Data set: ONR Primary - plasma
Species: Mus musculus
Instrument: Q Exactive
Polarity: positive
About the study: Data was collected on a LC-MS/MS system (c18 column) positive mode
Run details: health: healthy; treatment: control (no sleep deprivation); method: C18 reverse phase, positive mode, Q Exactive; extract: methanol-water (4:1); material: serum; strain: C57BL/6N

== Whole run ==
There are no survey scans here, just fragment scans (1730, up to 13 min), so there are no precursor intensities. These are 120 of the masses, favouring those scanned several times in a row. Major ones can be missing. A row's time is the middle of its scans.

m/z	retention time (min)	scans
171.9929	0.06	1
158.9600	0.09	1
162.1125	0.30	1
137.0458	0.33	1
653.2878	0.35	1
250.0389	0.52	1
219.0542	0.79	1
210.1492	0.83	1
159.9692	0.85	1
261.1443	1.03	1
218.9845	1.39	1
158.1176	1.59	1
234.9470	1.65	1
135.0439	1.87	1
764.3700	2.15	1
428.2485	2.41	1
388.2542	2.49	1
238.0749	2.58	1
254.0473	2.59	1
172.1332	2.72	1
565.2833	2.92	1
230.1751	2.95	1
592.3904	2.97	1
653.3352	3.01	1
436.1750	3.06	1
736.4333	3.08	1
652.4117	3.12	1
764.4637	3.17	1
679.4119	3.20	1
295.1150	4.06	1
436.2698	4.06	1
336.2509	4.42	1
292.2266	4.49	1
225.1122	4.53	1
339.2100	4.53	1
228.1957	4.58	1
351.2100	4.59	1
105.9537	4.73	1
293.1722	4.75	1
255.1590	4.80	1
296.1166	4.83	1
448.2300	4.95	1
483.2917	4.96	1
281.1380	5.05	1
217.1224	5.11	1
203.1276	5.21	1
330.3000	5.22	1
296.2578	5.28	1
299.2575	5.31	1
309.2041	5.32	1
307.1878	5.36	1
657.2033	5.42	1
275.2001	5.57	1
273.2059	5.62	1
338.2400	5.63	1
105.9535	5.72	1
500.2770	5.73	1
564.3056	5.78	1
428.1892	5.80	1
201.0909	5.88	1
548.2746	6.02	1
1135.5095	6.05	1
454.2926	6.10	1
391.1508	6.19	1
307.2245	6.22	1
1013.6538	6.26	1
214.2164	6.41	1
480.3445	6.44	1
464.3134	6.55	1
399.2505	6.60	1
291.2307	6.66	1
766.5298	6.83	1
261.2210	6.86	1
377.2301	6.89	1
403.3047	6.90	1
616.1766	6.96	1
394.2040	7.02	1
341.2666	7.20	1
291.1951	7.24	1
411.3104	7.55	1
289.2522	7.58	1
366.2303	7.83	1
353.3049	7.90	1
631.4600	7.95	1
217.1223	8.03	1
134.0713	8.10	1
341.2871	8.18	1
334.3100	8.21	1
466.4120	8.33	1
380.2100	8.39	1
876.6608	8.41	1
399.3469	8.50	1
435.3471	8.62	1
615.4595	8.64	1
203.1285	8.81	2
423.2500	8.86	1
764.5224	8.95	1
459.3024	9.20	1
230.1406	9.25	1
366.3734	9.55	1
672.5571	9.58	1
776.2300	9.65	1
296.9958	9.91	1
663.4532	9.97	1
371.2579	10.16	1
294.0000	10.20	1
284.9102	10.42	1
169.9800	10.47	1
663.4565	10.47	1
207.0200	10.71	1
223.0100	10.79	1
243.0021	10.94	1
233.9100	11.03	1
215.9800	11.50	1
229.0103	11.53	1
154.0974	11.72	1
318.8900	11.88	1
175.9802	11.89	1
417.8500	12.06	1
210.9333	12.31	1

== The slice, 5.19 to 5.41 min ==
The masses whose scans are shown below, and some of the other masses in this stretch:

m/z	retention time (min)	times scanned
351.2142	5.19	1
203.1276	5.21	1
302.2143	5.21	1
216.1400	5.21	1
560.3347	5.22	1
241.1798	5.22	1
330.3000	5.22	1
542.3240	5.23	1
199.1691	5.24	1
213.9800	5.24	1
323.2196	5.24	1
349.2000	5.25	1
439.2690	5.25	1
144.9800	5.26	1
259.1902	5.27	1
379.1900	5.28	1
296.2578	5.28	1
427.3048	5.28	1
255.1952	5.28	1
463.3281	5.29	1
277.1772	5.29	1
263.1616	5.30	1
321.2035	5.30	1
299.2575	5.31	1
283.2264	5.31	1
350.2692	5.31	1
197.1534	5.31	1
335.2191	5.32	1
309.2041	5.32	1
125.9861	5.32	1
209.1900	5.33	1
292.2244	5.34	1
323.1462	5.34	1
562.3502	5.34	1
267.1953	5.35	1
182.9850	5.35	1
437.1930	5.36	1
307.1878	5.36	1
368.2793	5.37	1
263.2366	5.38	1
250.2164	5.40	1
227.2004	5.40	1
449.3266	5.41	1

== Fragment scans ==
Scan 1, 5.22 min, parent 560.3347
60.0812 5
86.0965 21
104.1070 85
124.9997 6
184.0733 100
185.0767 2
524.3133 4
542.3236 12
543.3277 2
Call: Likely formula C28H50NO8P ([M+H]+, ion C28H51NO8P+). Confidence 0.98. Likely class: Glycerophospholipids.
Fragment ions:
m/z 542.3236 C28H49NO7P+ (H2O lost)
m/z 184.0733 C5H15NO4P+
m/z 124.9997 C2H6O4P+
m/z 104.1070 C5H14NO+
m/z 86.0965 C5H12N+
m/z 60.0812 C3H10N+

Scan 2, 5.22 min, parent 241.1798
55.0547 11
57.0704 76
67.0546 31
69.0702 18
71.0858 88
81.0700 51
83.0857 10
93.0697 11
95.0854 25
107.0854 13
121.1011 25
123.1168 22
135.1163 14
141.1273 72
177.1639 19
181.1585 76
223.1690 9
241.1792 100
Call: The ion is C14H25O3+. Confidence 1.00.
Fragment ions:
m/z 241.1792 precursor
m/z 223.1690 C14H23O2+ (H2O lost)
m/z 181.1585 C12H21O+ (C2H4O2 lost)
m/z 177.1639 C13H21+ (CH2O2 + H2O lost)
m/z 141.1273 C9H17O+ (C5H8O2 lost)
m/z 135.1163 C10H15+ (C4H10O3 lost)
m/z 123.1168 C9H15+ (C5H10O3 lost)
m/z 121.1011 C9H13+ (C5H12O3 lost)
m/z 107.0854 C8H11+ (C6H14O3 lost)
m/z 95.0854 C7H11+ (C7H14O3 lost)
m/z 93.0697 C7H9+ (C7H16O3 lost)
m/z 83.0857 C6H11+ (C8H14O3 lost)
m/z 81.0700 C6H9+ (C8H16O3 lost)
m/z 71.0858 C5H11+ (C9H14O3 lost)
m/z 69.0702 C5H9+ (C9H16O3 lost)
m/z 67.0546 C5H7+ (C9H18O3 lost)
m/z 57.0704 C4H9+ (C10H16O3 lost)
m/z 55.0547 C4H7+ (C10H18O3 lost)
Chance of each structure for C14H26O4 [M+H-H2O]+:
CCCCCCCCC(=O)CCC(O)CC(=O)O (in silico): 0.09
6-hydroxy-4-oxotetradecanoic acid, CCCCCCCCC(O)CC(=O)CCC(=O)O: 0.04
other: 0.87

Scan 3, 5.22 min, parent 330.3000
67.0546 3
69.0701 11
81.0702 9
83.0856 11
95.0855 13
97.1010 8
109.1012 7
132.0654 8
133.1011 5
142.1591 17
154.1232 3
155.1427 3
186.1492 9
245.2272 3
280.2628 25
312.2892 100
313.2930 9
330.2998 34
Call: Likely formula C19H39NO3 ([M+H]+, ion C19H40NO3+). Confidence 0.89.
Fragment ions:
m/z 330.2998 precursor
m/z 312.2892 C19H38NO2+ (H2O lost)
m/z 280.2628 C18H34NO+
m/z 186.1492 C10H20NO2+ (C9H20O lost)
m/z 142.1591 C9H20N+ (C10H20O3 lost)
m/z 133.1011 C10H13+
m/z 132.0654 C5H10NO3+ (C14H30 lost)
m/z 109.1012 C8H13+
m/z 97.1010 C7H13+
m/z 95.0855 C7H11+
m/z 83.0856 C6H11+
m/z 81.0702 C6H9+
m/z 69.0701 C5H9+
Chance of each structure for C19H39NO3 [M+H]+:
CCCCCCCCC(N)C(O)CCCCCCCC(=O)OC (in silico): 0.06
methyl 9-amino-10-hydroxyoctadecanoate, CCCCCCCCC(O)C(N)CCCCCCCC(=O)OC: 0.06
other: 0.88

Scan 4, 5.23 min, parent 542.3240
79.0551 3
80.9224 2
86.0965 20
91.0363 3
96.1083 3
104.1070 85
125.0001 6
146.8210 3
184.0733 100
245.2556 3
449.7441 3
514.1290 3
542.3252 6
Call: Elutes with scan 1, and together they fit one molecule, C28H50NO8P, as [M+H]+ there and [M+H-H2O]+ here. From this scan alone: [M+H]+ of LPC 20:5, C28H48NO7P (rule-based lipid annotation).
Fragment ions:
m/z 542.3252 precursor
m/z 184.0733 C5H15NO4P+
m/z 125.0001 C2H6O4P+
m/z 104.1070 C5H14NO+
m/z 86.0965 C5H12N+

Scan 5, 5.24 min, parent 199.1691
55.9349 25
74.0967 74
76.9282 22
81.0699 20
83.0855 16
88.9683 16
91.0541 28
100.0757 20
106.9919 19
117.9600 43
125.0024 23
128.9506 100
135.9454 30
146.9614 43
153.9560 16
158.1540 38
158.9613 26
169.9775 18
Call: Likely formula C12H22O2 ([M+H]+, ion C12H23O2+). Much of the strong signal is not assigned to this ion.

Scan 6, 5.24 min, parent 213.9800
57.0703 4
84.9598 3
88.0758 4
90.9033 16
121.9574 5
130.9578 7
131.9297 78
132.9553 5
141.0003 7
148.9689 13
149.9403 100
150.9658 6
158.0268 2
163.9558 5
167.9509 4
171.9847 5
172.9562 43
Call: Reads as inorganic or metal-containing ion. Confidence 0.80.

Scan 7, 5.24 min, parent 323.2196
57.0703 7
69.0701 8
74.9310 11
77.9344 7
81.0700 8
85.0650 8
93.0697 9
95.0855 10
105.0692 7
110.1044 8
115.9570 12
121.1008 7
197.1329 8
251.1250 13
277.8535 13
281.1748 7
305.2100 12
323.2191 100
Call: Best ion formula, uncertain: C17H32NaO4+. The call may need more than this one scan.

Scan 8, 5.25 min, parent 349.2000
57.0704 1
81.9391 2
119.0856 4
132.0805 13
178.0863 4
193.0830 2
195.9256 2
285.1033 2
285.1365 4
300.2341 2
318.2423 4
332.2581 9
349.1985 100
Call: Fragments with one fitting formula: 132.0805 C9H10N+, 119.0856 C9H11+, 57.0704 C4H9+. Formula: undetermined. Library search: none.

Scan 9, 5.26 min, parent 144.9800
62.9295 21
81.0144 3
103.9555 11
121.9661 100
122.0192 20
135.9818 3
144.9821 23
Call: Reads as inorganic or metal-containing ion. Confidence 0.80.

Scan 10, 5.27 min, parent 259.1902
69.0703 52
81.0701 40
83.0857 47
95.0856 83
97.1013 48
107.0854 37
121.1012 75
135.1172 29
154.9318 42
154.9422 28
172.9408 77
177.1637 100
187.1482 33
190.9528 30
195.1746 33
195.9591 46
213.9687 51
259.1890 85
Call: [M+H]+ of C14H26O4; probably Tetradecanedioic acid, O=C(O)CCCCCCCCCCCCC(=O)O or a near isomer. Confidence 0.76. Likely class: Fatty Acyls.
Fragment ions:
m/z 259.1890 precursor
m/z 195.1746 C13H23O+ (CH2O2 + H2O lost)
m/z 187.1482 C14H19+
m/z 177.1637 C13H21+
m/z 135.1172 C10H15+
m/z 121.1012 C9H13+
m/z 107.0854 C8H11+
m/z 97.1013 C7H13+ (C7H14O4 lost)
m/z 95.0856 C7H11+ (C7H16O4 lost)
m/z 83.0857 C6H11+ (C8H16O4 lost)
m/z 81.0701 C6H9+ (C8H18O4 lost)
m/z 69.0703 C5H9+ (C9H18O4 lost)
Chance of each structure for C14H26O4 [M+H]+:
Tetradecanedioic acid, O=C(O)CCCCCCCCCCCCC(=O)O: 0.46
other: 0.54

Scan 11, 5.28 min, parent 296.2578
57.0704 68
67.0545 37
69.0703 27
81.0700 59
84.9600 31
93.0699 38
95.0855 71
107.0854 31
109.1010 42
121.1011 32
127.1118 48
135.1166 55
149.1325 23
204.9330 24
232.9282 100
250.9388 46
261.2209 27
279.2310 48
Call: Likely formula C18H30O2 ([M+NH4]+, ion C18H34NO2+). Confidence 0.83.
Fragment ions:
m/z 279.2310 C18H31O2+ (NH3 lost)
m/z 261.2209 C18H29O+ (H2O + NH3 lost)
m/z 149.1325 C11H17+ (C7H17NO2 lost)
m/z 135.1166 C10H15+ (C8H19NO2 lost)
m/z 127.1118 C8H15O+ (C10H19NO lost)
m/z 121.1011 C9H13+ (C9H21NO2 lost)
m/z 109.1010 C8H13+ (C10H21NO2 lost)
m/z 107.0854 C8H11+ (C10H23NO2 lost)
m/z 95.0855 C7H11+
m/z 93.0699 C7H9+
m/z 81.0700 C6H9+
m/z 69.0703 C5H9+
m/z 67.0545 C5H7+
m/z 57.0704 C4H9+

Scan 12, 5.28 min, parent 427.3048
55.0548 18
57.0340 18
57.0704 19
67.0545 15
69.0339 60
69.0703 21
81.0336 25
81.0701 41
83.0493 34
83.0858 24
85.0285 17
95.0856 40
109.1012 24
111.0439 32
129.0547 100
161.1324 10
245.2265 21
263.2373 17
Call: The ion is C24H43O6+. Confidence 0.96.
Fragment ions:
m/z 263.2373 C18H31O+ (C6H12O5 lost)
m/z 245.2265 C18H29+ (C6H14O6 lost)
m/z 161.1324 C12H17+
m/z 129.0547 C6H9O3+
m/z 111.0439 C6H7O2+
m/z 109.1012 C8H13+
m/z 95.0856 C7H11+
m/z 85.0285 C4H5O2+
m/z 83.0858 C6H11+
m/z 83.0493 C5H7O+
m/z 81.0701 C6H9+
m/z 81.0336 C5H5O+
m/z 69.0703 C5H9+
m/z 69.0339 C4H5O+
m/z 67.0545 C5H7+
m/z 57.0704 C4H9+
m/z 57.0340 C3H5O+
m/z 55.0548 C4H7+
Chance of each structure:
CCCCCC=CCC=CCCCCCCCC(=O)OC(CO)C1OCC(O)C1O as [M+H]+: 0.09
CCCCCCC(O)CC=CCCCCCCCC(=O)OC(CO)C1OCC(O)C1O as [M+H-H2O]+: 0.04
other: 0.87

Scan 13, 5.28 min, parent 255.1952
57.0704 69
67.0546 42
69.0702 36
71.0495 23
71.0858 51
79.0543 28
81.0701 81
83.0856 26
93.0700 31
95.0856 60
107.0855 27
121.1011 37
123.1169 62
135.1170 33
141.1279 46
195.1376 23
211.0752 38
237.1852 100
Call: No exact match. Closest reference: 8-hydroxy-8-(3-octyloxiran-2-yl)octanoic acid, CCCCCCCCC1OC1C(O)CCCCCCC(=O)O ([M+H-H2O]+ 297.2424), shifted by -42.0470 (-C3H6). That gives C15H27O3+. The scaffold is a hypothesis.
Fragment ions:
m/z 237.1852 C15H25O2+ (H2O lost)
m/z 141.1279 C9H17O+ (C6H10O2 lost)
m/z 135.1170 C10H15+ (C5H12O3 lost)
m/z 123.1169 C9H15+ (C6H12O3 lost)
m/z 121.1011 C9H13+ (C6H14O3 lost)
m/z 107.0855 C8H11+ (C7H16O3 lost)
m/z 95.0856 C7H11+ (C8H16O3 lost)
m/z 93.0700 C7H9+ (C8H18O3 lost)
m/z 83.0856 C6H11+ (C9H16O3 lost)
m/z 81.0701 C6H9+ (C9H18O3 lost)
m/z 79.0543 C6H7+ (C9H20O3 lost)
m/z 71.0858 C5H11+ (C10H16O3 lost)
m/z 69.0702 C5H9+ (C10H18O3 lost)
m/z 67.0546 C5H7+ (C10H20O3 lost)
m/z 57.0704 C4H9+ (C11H18O3 lost)

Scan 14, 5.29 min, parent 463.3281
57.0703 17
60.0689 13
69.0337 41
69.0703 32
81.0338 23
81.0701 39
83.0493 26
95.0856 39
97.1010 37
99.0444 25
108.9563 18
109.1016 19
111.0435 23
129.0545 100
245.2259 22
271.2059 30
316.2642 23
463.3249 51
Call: Best ion formula, uncertain: C24H47O8+. This scan alone may not settle the call. Confidence 0.76.
Fragment ions:
m/z 463.3249 precursor
m/z 245.2259 C18H29+
m/z 129.0545 C6H9O3+
m/z 111.0435 C6H7O2+
m/z 109.1016 C8H13+
m/z 99.0444 C5H7O2+
m/z 97.1010 C7H13+
m/z 95.0856 C7H11+
m/z 83.0493 C5H7O+
m/z 81.0701 C6H9+
m/z 81.0338 C5H5O+
m/z 69.0703 C5H9+
m/z 69.0337 C4H5O+
m/z 57.0703 C4H9+
Chance of each structure for C24H46O8 [M+H]+:
CCCCCCCCC1OC1CCCCCCCC(=O)OCC(O)C(O)C(O)C(O)CO: 0.06
CCCCCCCCC(O)C(O)CCCCCCCC(=O)OCC(O)C1OCC(O)C1O (in silico): 0.05
other: 0.89

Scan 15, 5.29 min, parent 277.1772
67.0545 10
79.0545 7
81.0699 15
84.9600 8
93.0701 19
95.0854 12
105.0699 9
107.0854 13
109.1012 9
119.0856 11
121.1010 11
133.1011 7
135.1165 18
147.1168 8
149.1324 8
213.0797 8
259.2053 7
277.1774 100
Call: Best ion formula, uncertain: C15H26NaO3+. Confidence 0.72.
Fragment ions:
m/z 277.1774 precursor
m/z 149.1324 C11H17+ (C4H9NaO3 lost)
m/z 147.1168 C11H15+
m/z 135.1165 C10H15+ (C5H11NaO3 lost)
m/z 133.1011 C10H13+
m/z 121.1010 C9H13+ (C6H13NaO3 lost)
m/z 119.0856 C9H11+
m/z 109.1012 C8H13+ (C7H13NaO3 lost)
m/z 107.0854 C8H11+ (C7H15NaO3 lost)
m/z 105.0699 C8H9+
m/z 95.0854 C7H11+ (C8H15NaO3 lost)
m/z 93.0701 C7H9+ (C8H17NaO3 lost)
m/z 81.0699 C6H9+ (C9H17NaO3 lost)
m/z 79.0545 C6H7+ (C9H19NaO3 lost)
m/z 67.0545 C5H7+

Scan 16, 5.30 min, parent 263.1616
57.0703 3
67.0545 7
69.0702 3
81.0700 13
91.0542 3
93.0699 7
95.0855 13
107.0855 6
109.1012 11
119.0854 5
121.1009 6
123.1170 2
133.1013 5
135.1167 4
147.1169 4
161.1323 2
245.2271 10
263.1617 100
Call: Best ion formula, uncertain: C14H24NaO3+. Confidence 0.72.
Fragment ions:
m/z 263.1617 precursor
m/z 161.1323 C12H17+
m/z 147.1169 C11H15+
m/z 135.1167 C10H15+ (C4H9NaO3 lost)
m/z 133.1013 C10H13+
m/z 123.1170 C9H15+ (C5H9NaO3 lost)
m/z 121.1009 C9H13+ (C5H11NaO3 lost)
m/z 119.0854 C9H11+
m/z 109.1012 C8H13+ (C6H11NaO3 lost)
m/z 107.0855 C8H11+ (C6H13NaO3 lost)
m/z 95.0855 C7H11+ (C7H13NaO3 lost)
m/z 93.0699 C7H9+ (C7H15NaO3 lost)
m/z 91.0542 C7H7+
m/z 81.0700 C6H9+ (C8H15NaO3 lost)
m/z 69.0702 C5H9+ (C9H15NaO3 lost)
m/z 67.0545 C5H7+ (C9H17NaO3 lost)
m/z 57.0703 C4H9+

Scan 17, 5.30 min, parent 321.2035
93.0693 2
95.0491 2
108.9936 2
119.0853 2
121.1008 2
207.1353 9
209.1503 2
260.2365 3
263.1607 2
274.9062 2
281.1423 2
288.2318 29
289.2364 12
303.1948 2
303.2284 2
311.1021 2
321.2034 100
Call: Best ion formula, uncertain: C17H30NaO4+. This ion alone may not settle the call.

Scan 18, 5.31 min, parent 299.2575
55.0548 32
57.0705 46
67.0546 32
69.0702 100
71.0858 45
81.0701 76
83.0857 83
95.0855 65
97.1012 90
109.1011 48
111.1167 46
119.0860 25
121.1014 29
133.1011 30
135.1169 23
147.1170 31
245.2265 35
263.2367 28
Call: The ion is C18H35O3+. Confidence 1.00.
Fragment ions:
m/z 263.2367 C18H31O+ (2 H2O lost)
m/z 245.2265 C18H29+ (3 H2O lost)
m/z 147.1170 C11H15+
m/z 135.1169 C10H15+
m/z 133.1011 C10H13+
m/z 121.1014 C9H13+
m/z 119.0860 C9H11+
m/z 111.1167 C8H15+ (C10H20O3 lost)
m/z 109.1011 C8H13+ (C10H22O3 lost)
m/z 97.1012 C7H13+
m/z 95.0855 C7H11+
m/z 83.0857 C6H11+
m/z 81.0701 C6H9+
m/z 71.0858 C5H11+
m/z 69.0702 C5H9+
m/z 67.0546 C5H7+
m/z 57.0705 C4H9+
m/z 55.0548 C4H7+

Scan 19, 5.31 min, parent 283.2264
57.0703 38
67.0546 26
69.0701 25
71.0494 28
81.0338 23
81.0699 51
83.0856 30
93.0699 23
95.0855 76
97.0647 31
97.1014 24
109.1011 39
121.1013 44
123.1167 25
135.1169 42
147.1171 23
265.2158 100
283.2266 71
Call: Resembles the [M+H-H2O]+ spectrum of FA 16:1 (m/z 237.2213); the precursor differs by +CH2O2. That gives C17H31O3+. The scaffold is a hypothesis.
Fragment ions:
m/z 283.2266 precursor
m/z 265.2158 C17H29O2+ (H2O lost)
m/z 135.1169 C10H15+ (C7H16O3 lost)
m/z 123.1167 C9H15+ (C8H16O3 lost)
m/z 121.1013 C9H13+ (C8H18O3 lost)
m/z 109.1011 C8H13+ (C9H18O3 lost)
m/z 97.1014 C7H13+ (C10H18O3 lost)
m/z 97.0647 C6H9O+ (C11H22O2 lost)
m/z 95.0855 C7H11+ (C10H20O3 lost)
m/z 93.0699 C7H9+ (C10H22O3 lost)
m/z 83.0856 C6H11+
m/z 81.0699 C6H9+
m/z 71.0494 C4H7O+
m/z 69.0701 C5H9+
m/z 67.0546 C5H7+
m/z 57.0703 C4H9+

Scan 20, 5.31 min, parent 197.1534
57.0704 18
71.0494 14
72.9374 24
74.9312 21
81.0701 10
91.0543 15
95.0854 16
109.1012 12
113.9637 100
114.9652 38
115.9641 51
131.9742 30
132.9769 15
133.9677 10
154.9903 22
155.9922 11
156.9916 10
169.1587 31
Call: Best ion formula, uncertain: C12H21O2+. Much of the strong signal is not assigned to this ion.

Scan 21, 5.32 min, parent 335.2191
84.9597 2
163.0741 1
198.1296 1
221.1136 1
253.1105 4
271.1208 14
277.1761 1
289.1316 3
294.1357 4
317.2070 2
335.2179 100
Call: The ion is C18H32NaO4+. This ion alone may not settle the call.

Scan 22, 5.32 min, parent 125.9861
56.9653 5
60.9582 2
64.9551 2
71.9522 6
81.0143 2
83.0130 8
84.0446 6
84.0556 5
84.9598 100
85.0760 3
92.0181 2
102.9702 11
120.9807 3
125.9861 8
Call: Reads as calcium adduct ion (CaC3H4NO2+). Confidence 0.65.

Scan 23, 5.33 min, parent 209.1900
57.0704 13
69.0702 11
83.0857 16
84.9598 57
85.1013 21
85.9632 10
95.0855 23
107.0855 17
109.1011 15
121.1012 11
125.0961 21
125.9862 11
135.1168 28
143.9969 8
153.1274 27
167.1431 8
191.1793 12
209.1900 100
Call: The ion is C14H25O+. Confidence 0.97.
Fragment ions:
m/z 209.1900 precursor
m/z 191.1793 C14H23+ (H2O lost)
m/z 167.1431 C11H19O+ (C3H6 lost)
m/z 153.1274 C10H17O+ (C4H8 lost)
m/z 135.1168 C10H15+ (C4H10O lost)
m/z 125.0961 C8H13O+ (C6H12 lost)
m/z 121.1012 C9H13+ (C5H12O lost)
m/z 109.1011 C8H13+ (C6H12O lost)
m/z 107.0855 C8H11+ (C6H14O lost)
m/z 95.0855 C7H11+ (C7H14O lost)
m/z 85.1013 C6H13+ (C8H12O lost)
m/z 83.0857 C6H11+ (C8H14O lost)
m/z 69.0702 C5H9+ (C9H16O lost)
m/z 57.0704 C4H9+ (C10H16O lost)

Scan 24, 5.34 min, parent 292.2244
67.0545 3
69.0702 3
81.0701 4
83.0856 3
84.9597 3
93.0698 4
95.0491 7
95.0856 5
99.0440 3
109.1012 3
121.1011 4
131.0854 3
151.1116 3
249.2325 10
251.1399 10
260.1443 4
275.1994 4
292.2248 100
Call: Fragments with one fitting formula: 109.1012 C8H13+, 99.0440 C5H7O2+, 95.0856 C7H11+, 83.0856 C6H11+, 81.0701 C6H9+, 69.0702 C5H9+, 67.0545 C5H7+. Formula: undetermined. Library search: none.

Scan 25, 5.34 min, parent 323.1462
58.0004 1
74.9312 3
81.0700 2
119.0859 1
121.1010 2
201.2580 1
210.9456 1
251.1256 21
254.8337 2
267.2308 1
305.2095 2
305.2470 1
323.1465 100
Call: Best ion formula, uncertain: C15H24NaO6+. Confidence 0.77.
Fragment ions:
m/z 323.1465 precursor
m/z 251.1256 C12H20NaO4+ (C3H4O2 lost)
m/z 121.1010 C9H13+
m/z 119.0859 C9H11+
m/z 81.0700 C6H9+
Chance of each structure for C15H24O6 [M+Na]+:
2-[2-(2-prop-2-enoyloxypropoxy)propoxy]propyl prop-2-enoate, C=CC(=O)OCC(C)OCC(C)OCC(C)OC(=O)C=C: 0.08
C=CC(=O)OC(CCCCC(C)C)C(O)(O)OC(=O)C=C: 0.04
other: 0.88

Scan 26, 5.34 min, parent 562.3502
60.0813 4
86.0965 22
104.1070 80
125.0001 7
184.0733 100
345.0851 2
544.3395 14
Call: Likely the lipid PC 20:2 (C28H52NO8P, [M+H]+). Confidence 0.83.
Fragment ions:
m/z 544.3395 C28H51NO7P+ (H2O lost)
m/z 184.0733 C5H15NO4P+
m/z 125.0001 C2H6O4P+
m/z 104.1070 C5H14NO+
m/z 86.0965 C5H12N+

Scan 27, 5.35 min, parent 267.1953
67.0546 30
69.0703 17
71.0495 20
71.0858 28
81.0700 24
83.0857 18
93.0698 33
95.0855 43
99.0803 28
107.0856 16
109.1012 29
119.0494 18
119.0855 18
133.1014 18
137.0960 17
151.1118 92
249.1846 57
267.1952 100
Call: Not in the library, but it fragments like FA 18:3;O offset by -28.0313 = -C2H4. That gives C16H26O3 ([M+H]+). Reads as C2H4 fewer (chain two carbons shorter). The scaffold is a hypothesis.
Fragment ions:
m/z 267.1952 precursor
m/z 249.1846 C16H25O2+ (H2O lost)
m/z 151.1118 C10H15O+ (C6H12O2 lost)
m/z 137.0960 C9H13O+ (C7H14O2 lost)
m/z 133.1014 C10H13+ (C6H14O3 lost)
m/z 119.0855 C9H11+ (C7H16O3 lost)
m/z 109.1012 C8H13+ (C8H14O3 lost)
m/z 107.0856 C8H11+ (C8H16O3 lost)
m/z 99.0803 C6H11O+ (C10H16O2 lost)
m/z 95.0855 C7H11+ (C9H16O3 lost)
m/z 93.0698 C7H9+ (C9H18O3 lost)
m/z 83.0857 C6H11+ (C10H16O3 lost)
m/z 81.0700 C6H9+ (C10H18O3 lost)
m/z 71.0858 C5H11+ (C11H16O3 lost)
m/z 71.0495 C4H7O+ (C12H20O2 lost)
m/z 69.0703 C5H9+ (C11H18O3 lost)
m/z 67.0546 C5H7+

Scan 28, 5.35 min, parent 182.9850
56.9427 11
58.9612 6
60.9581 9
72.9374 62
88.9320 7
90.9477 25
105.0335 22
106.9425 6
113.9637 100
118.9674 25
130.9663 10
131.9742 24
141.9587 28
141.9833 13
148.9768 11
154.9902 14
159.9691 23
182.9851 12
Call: Reads as inorganic or metal-containing ion. Confidence 0.80.

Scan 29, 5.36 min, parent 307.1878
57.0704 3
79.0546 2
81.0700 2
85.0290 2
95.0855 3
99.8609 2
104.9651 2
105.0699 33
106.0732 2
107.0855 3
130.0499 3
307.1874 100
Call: Best ion formula, uncertain: C16H28NaO4+. This scan alone may not settle the call. Confidence 0.70.
Fragment ions:
m/z 307.1874 precursor
m/z 107.0855 C8H11+
m/z 105.0699 C8H9+
m/z 95.0855 C7H11+
m/z 85.0290 C4H5O2+
m/z 81.0700 C6H9+
m/z 79.0546 C6H7+
m/z 57.0704 C4H9+
Chance of each structure for C16H28O4 [M+Na]+:
4-dodec-1-enoxy-4-oxobutanoic acid, CCCCCCCCCCC=COC(=O)CCC(=O)O: 0.10
1,4-dioxacyclooctadecane-5,18-dione, O=C1CCCCCCCCCCCCC(=O)OCCO1: 0.03
other: 0.87

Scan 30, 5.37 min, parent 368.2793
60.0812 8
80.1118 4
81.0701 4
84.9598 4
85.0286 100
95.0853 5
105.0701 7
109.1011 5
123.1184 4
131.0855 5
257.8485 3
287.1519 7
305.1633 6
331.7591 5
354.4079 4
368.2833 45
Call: The ion is C21H38NO4+. Confidence 1.00. Likely class: Fatty Acyls.
Fragment ions:
m/z 368.2833 precursor
m/z 131.0855 C10H11+
m/z 109.1011 C8H13+
m/z 105.0701 C8H9+
m/z 95.0853 C7H11+
m/z 85.0286 C4H5O2+
m/z 81.0701 C6H9+
m/z 60.0812 C3H10N+

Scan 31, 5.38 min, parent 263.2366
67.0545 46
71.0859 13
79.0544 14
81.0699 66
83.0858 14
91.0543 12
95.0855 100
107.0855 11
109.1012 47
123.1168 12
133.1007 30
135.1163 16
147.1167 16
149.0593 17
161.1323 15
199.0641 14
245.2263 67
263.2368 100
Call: The ion is C18H31O+. Confidence 1.00.
Fragment ions:
m/z 263.2368 precursor
m/z 245.2263 C18H29+ (H2O lost)
m/z 161.1323 C12H17+ (C6H14O lost)
m/z 147.1167 C11H15+ (C7H16O lost)
m/z 135.1163 C10H15+ (C8H16O lost)
m/z 133.1007 C10H13+ (C8H18O lost)
m/z 123.1168 C9H15+ (C9H16O lost)
m/z 109.1012 C8H13+ (C10H18O lost)
m/z 107.0855 C8H11+ (C10H20O lost)
m/z 95.0855 C7H11+ (C11H20O lost)
m/z 91.0543 C7H7+ (C11H24O lost)
m/z 83.0858 C6H11+ (C12H20O lost)
m/z 81.0699 C6H9+ (C12H22O lost)
m/z 79.0544 C6H7+ (C12H24O lost)
m/z 71.0859 C5H11+ (C13H20O lost)
m/z 67.0545 C5H7+ (C13H24O lost)

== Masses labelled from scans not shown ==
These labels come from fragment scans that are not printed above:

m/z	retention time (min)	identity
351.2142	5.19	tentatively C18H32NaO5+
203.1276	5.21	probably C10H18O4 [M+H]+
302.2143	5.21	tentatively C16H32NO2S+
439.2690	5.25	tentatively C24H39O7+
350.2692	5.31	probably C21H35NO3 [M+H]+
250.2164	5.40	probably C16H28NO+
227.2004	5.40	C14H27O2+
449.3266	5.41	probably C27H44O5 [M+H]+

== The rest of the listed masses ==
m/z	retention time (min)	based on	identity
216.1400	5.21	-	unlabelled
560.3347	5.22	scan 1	probably C28H50NO8P [M+H]+
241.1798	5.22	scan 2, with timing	probably [M+H-H2O]+ of the molecule that gives 259.1902 (likely Tetradecanedioic acid or an isomer)
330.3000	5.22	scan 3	probably C19H39NO3 [M+H]+
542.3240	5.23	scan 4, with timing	LPC 20:5, C28H48NO7P [M+H]+, though it may just be [M+H-H2O]+ of the molecule that gives 560.3347 (C28H50NO8P)
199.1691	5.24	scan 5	probably C12H22O2 [M+H]+ (the spectrum may be mixed)
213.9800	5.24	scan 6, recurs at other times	probably an inorganic or metal-containing ion (perhaps background, or a peak's tail)
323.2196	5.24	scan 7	tentatively C17H32NaO4+
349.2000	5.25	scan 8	unlabelled
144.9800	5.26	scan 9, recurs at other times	probably an inorganic or metal-containing ion (perhaps background, or a peak's tail)
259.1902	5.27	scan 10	likely Tetradecanedioic acid or an isomer, C14H26O4 [M+H]+
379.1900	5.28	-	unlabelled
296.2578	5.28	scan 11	probably C18H30O2 [M+NH4]+
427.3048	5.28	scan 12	C24H43O6+
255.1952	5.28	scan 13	C15H27O3+
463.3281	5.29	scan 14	tentatively C24H47O8+
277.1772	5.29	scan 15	tentatively C15H26NaO3+
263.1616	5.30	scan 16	tentatively C14H24NaO3+
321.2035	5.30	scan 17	tentatively C17H30NaO4+
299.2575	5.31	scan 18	C18H35O3+
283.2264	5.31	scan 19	C17H31O3+
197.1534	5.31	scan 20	tentatively C12H21O2+ (the spectrum may be mixed)
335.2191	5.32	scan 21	probably C18H32NaO4+
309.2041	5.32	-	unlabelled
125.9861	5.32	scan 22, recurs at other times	probably a calcium adduct ion (perhaps background, or a peak's tail)
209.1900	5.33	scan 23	C14H25O+
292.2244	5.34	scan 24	unlabelled
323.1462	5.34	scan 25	tentatively C15H24NaO6+
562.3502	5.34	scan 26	likely PC 20:2, C28H52NO8P [M+H]+
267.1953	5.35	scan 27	probably C16H26O3 [M+H]+
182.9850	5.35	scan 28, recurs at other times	probably an inorganic or metal-containing ion (perhaps background, or a peak's tail)
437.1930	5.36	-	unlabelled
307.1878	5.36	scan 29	tentatively C16H28NaO4+
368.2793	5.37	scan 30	C21H38NO4+
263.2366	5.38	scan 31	C18H31O+

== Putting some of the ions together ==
- At 5.27 min, 2 masses probably come from one molecule, likely Tetradecanedioic acid or an isomer (C14H26O4): 259.1902 [M+H]+ and 241.1798 [M+H-H2O]+.